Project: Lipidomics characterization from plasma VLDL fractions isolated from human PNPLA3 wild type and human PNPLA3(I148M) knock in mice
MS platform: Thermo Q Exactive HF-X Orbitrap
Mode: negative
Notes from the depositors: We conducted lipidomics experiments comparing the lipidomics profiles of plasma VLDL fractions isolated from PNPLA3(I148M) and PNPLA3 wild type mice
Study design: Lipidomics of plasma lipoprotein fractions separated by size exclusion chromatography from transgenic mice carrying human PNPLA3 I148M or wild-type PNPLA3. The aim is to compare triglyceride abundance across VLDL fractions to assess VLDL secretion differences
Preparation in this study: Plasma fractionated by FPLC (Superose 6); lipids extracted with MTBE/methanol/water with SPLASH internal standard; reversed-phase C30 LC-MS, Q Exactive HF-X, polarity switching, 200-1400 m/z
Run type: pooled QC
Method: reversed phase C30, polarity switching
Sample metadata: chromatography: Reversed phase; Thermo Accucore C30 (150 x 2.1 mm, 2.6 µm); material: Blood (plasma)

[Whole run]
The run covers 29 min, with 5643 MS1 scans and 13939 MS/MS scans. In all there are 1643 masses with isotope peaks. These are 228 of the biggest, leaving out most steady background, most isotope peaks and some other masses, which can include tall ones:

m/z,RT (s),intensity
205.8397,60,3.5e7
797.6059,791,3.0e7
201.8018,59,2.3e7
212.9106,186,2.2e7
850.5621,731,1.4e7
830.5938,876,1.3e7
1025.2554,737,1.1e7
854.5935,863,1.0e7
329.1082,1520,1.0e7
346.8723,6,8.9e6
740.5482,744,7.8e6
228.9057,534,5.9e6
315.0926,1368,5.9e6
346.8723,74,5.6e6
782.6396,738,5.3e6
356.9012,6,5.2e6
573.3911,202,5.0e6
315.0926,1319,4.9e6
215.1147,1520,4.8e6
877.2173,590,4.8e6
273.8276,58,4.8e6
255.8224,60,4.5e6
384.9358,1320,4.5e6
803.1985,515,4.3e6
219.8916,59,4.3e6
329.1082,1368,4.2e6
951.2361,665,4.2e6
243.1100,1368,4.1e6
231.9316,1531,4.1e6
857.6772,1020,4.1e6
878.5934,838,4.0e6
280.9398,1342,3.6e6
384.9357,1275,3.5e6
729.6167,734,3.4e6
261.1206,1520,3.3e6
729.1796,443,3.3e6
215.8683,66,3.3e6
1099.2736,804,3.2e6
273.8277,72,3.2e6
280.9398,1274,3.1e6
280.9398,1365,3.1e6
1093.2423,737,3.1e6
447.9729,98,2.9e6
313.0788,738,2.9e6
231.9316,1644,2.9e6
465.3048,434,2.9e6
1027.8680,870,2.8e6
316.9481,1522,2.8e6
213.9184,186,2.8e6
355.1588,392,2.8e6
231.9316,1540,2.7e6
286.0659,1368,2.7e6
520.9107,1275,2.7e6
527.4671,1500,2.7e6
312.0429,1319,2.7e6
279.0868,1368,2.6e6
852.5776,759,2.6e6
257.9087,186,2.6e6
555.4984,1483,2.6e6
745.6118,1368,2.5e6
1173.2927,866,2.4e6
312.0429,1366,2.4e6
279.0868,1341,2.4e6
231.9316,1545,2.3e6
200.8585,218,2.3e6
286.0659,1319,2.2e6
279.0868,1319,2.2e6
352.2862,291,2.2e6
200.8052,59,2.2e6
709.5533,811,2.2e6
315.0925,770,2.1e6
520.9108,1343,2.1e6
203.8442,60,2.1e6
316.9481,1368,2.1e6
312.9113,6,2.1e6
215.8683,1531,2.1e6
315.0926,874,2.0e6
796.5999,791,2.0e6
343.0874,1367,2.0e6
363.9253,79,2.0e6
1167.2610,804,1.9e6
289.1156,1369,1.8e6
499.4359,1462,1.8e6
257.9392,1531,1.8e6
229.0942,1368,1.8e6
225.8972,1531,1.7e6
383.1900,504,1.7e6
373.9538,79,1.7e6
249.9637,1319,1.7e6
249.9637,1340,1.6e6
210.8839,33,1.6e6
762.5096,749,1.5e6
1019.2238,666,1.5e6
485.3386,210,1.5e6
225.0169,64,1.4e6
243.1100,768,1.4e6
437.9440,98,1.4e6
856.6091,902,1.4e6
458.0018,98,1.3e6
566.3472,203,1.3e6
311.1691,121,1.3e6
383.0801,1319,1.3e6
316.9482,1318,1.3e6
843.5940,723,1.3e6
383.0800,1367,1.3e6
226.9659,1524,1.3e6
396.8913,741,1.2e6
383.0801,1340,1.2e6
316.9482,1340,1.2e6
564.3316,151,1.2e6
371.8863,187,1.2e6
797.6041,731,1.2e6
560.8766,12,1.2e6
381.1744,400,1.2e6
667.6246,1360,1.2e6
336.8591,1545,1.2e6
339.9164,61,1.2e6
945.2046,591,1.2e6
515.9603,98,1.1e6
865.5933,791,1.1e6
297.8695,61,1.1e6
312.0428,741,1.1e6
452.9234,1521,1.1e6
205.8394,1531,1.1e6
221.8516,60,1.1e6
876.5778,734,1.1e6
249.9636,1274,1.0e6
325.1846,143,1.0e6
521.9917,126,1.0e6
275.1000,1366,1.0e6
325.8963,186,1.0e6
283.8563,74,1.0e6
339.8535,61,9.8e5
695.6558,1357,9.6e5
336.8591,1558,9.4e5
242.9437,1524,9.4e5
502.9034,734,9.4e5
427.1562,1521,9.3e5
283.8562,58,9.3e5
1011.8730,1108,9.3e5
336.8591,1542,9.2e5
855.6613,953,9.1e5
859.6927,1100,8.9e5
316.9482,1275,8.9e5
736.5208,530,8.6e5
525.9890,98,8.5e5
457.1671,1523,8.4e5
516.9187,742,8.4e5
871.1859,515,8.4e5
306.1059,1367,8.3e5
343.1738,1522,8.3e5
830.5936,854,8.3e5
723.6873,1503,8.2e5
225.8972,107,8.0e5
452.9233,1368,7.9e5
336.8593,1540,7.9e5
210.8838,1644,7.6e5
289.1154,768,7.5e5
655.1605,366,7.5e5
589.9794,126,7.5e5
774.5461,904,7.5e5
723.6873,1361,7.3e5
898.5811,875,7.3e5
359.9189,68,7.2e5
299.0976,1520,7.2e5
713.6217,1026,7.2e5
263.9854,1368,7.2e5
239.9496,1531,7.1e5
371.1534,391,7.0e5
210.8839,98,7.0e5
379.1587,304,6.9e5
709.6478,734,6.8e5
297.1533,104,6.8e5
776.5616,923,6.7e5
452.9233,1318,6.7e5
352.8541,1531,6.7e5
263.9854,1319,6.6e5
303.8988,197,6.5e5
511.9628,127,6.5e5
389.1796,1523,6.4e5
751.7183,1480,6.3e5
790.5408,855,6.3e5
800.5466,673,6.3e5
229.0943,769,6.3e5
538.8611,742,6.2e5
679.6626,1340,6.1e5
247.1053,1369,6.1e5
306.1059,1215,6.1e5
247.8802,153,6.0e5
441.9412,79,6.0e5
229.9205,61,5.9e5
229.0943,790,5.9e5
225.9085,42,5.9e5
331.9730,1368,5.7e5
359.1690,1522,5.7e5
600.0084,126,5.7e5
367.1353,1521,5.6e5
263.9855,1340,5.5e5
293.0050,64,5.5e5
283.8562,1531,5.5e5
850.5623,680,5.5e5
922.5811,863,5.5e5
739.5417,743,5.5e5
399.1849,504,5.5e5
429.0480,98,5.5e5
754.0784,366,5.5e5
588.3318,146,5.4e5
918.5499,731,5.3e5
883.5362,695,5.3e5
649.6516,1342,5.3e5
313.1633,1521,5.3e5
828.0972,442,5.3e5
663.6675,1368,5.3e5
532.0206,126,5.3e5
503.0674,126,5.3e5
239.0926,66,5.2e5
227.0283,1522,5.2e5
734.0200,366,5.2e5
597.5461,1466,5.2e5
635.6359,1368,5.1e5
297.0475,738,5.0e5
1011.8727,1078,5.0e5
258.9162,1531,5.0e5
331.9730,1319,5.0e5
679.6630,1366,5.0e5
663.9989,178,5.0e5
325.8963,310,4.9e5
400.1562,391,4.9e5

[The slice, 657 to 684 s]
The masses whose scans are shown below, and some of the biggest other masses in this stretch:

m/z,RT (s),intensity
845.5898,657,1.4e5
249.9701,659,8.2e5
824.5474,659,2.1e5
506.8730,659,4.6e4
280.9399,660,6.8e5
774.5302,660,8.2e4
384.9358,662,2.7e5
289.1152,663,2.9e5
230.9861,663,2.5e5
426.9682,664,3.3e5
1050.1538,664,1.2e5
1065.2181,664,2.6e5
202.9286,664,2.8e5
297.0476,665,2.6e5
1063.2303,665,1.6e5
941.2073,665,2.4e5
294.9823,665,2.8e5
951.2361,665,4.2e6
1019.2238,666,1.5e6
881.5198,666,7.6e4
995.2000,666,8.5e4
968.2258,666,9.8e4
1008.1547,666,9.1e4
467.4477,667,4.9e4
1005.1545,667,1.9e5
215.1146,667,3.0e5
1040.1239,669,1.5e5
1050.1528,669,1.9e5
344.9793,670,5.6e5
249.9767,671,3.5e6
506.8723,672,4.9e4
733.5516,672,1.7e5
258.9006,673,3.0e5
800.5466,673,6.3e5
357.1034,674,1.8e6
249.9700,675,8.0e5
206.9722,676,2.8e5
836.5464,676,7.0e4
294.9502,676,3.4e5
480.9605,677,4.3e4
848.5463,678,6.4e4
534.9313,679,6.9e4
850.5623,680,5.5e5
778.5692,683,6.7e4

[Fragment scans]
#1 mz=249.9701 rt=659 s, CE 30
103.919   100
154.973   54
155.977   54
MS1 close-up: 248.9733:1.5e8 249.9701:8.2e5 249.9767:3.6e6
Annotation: Likely inorganic or metal-containing ion. A better scan would help confirm this. The spectrum may be mixed.

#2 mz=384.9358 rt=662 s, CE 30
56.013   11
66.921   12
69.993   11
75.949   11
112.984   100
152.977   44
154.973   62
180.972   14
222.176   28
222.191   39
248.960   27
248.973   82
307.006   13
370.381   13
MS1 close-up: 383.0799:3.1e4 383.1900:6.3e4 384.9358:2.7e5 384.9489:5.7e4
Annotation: Likely inorganic or metal-containing ion.

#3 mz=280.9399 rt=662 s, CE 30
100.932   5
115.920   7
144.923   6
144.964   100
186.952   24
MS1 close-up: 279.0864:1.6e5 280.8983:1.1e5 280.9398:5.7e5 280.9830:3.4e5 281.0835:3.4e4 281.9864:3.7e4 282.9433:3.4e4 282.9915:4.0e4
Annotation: Likely inorganic or metal-containing ion.

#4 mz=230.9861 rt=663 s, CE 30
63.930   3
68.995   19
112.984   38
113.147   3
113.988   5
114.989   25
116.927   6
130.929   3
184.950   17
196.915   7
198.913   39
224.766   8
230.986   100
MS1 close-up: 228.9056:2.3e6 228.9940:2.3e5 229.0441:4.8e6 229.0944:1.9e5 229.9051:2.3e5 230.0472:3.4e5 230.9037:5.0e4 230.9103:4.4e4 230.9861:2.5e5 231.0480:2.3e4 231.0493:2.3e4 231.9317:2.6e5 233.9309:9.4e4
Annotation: Likely inorganic or metal-containing ion.

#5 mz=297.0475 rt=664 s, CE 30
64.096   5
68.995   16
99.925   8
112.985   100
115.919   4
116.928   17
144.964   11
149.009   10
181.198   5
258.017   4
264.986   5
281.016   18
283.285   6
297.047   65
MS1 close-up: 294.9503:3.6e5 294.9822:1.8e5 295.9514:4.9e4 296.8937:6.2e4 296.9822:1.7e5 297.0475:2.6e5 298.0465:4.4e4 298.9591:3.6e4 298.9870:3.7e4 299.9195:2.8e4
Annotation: Likely inorganic or metal-containing ion.

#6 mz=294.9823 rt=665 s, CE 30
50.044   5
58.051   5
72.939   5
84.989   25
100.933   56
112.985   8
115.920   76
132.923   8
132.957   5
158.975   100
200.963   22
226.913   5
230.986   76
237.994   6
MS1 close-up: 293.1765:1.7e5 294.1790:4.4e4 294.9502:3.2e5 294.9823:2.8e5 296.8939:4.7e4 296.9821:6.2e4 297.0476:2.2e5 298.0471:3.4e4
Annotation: Likely inorganic or metal-containing ion. The spectrum may be mixed.

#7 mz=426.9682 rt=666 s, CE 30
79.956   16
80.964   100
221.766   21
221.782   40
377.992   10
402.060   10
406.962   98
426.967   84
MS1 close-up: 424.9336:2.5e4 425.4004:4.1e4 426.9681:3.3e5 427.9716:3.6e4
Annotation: Likely inorganic or metal-containing ion. A better scan would help confirm this.

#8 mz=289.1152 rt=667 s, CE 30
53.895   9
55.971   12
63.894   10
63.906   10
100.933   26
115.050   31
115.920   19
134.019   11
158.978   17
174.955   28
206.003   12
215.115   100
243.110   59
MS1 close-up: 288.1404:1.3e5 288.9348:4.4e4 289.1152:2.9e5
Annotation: Best ion formula, uncertain: C10H17N4O6-.
Assigned peaks: 115.050 = C4H7N2O2- | 215.115 = C8H15N4O3- (loss of C2H2O3) | 243.110 = C9H15N4O4- (loss of CH2O2)

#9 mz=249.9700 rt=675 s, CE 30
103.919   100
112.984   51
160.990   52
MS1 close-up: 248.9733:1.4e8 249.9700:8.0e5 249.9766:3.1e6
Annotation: Likely inorganic or metal-containing ion. A better scan would help confirm this. The spectrum may be mixed.

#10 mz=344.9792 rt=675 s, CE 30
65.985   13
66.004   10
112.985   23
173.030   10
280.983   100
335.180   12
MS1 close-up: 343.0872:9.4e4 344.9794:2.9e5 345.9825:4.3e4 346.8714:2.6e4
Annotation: Likely inorganic or metal-containing ion.

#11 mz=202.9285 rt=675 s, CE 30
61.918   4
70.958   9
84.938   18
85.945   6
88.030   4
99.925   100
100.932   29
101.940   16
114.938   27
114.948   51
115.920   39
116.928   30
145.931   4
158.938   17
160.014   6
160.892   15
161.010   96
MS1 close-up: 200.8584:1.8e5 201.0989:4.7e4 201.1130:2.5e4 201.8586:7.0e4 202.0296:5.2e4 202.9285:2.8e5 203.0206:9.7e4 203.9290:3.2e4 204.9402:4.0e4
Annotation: Likely inorganic or metal-containing ion.

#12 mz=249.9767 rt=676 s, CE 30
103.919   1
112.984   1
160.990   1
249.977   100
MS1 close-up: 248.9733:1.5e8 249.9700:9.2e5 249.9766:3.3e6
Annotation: Likely inorganic or metal-containing ion. A better scan would help confirm this.

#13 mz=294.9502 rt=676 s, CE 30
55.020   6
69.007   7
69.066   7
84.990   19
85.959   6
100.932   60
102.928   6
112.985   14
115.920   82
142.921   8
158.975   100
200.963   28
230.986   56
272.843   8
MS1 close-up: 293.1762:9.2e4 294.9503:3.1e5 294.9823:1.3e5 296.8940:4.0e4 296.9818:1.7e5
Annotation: Likely inorganic or metal-containing ion.

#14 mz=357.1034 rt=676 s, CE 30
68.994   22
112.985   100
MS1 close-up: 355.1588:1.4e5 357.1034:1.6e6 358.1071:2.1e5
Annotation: Best ion formula, uncertain: C12H21O12-. Much of the strong signal is not assigned to this ion.

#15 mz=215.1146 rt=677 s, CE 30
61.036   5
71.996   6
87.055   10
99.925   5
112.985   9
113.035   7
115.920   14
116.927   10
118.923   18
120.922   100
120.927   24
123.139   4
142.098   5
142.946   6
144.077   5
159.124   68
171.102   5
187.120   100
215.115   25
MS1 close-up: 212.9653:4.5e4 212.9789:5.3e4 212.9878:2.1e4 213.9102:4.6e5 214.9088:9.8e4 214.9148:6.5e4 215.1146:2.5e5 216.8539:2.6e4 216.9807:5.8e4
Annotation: Best ion formula, uncertain: C8H15N4O3-.

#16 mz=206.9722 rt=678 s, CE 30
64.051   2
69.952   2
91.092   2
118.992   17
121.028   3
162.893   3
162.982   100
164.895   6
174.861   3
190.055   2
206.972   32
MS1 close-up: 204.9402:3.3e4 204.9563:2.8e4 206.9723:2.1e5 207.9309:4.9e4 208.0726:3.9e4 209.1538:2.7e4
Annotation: Likely inorganic or metal-containing ion.

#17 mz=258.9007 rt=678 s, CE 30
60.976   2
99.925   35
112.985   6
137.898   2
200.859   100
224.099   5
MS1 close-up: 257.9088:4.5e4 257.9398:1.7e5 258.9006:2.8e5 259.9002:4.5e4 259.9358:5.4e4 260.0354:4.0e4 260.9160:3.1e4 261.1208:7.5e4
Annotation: Likely inorganic or metal-containing ion.

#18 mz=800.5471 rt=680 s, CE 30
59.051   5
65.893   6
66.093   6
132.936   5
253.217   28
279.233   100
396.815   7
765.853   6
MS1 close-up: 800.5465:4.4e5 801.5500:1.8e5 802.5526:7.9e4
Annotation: A weak lead: PC 34:3, C42H78NO8P, [M+HCOO]-.
Assigned peaks: 59.051 = C3H7O- | 253.217 = C16H29O2- | 279.233 = C18H31O2-

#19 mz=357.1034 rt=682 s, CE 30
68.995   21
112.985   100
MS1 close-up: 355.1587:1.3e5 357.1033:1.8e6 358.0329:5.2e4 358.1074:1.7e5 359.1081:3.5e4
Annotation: Best ion formula, uncertain: C11H18N4NaO8-. Another ion of the same compound would help confirm this.
Assigned peaks: 112.985 = C2H2NaO4-

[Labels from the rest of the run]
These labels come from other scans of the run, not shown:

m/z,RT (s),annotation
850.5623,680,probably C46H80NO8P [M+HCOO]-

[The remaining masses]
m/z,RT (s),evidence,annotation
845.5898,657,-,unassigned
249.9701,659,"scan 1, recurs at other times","probably an inorganic or metal-containing ion (perhaps background, or a peak's tail)"
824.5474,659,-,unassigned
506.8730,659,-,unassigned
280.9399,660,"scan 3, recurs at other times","probably an inorganic or metal-containing ion (perhaps background, or a peak's tail)"
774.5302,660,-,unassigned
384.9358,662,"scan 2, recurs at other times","probably an inorganic or metal-containing ion (perhaps background, or a peak's tail)"
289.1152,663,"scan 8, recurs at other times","tentatively C10H17N4O6- (perhaps background, or a peak's tail)"
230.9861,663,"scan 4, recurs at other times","probably an inorganic or metal-containing ion (perhaps background, or a peak's tail)"
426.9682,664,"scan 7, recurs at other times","probably an inorganic or metal-containing ion (perhaps background, or a peak's tail)"
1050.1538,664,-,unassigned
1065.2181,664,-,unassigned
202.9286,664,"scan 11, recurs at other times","probably an inorganic or metal-containing ion (perhaps background, or a peak's tail)"
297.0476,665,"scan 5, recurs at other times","probably an inorganic or metal-containing ion (perhaps background, or a peak's tail)"
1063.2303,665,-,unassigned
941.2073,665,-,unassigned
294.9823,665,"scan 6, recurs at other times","probably an inorganic or metal-containing ion (perhaps background, or a peak's tail)"
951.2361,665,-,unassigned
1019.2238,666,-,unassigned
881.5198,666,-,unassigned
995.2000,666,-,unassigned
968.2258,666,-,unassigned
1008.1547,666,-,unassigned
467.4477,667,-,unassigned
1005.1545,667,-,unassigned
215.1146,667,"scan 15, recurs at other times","tentatively C8H15N4O3- (perhaps background, or a peak's tail)"
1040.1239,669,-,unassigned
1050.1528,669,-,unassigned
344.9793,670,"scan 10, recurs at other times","probably an inorganic or metal-containing ion (perhaps background, or a peak's tail)"
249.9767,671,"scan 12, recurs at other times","probably an inorganic or metal-containing ion (perhaps background, or a peak's tail)"
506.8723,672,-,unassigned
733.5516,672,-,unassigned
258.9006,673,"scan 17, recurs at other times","probably an inorganic or metal-containing ion (perhaps background, or a peak's tail)"
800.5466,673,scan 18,"tentatively PC 34:3, C42H78NO8P [M+HCOO]-"
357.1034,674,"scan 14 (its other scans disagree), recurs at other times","tentatively C12H21O12- (the spectrum may be mixed) (perhaps background, or a peak's tail)"
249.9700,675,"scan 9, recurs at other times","probably an inorganic or metal-containing ion (perhaps background, or a peak's tail)"
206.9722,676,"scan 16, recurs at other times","probably an inorganic or metal-containing ion (perhaps background, or a peak's tail)"
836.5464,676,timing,probably [M-H+CH3COONa]- of the molecule that gives 800.5466 (tentatively PC 34:3)
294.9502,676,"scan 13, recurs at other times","probably an inorganic or metal-containing ion (perhaps background, or a peak's tail)"
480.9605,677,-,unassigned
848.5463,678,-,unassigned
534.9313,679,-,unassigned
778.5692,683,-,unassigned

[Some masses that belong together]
- At 673 s, 2 masses probably come from one molecule, tentatively PC 34:3 (C42H78NO8P): 800.5466 [M+HCOO]- and 836.5464 [M-H+CH3COONa]-.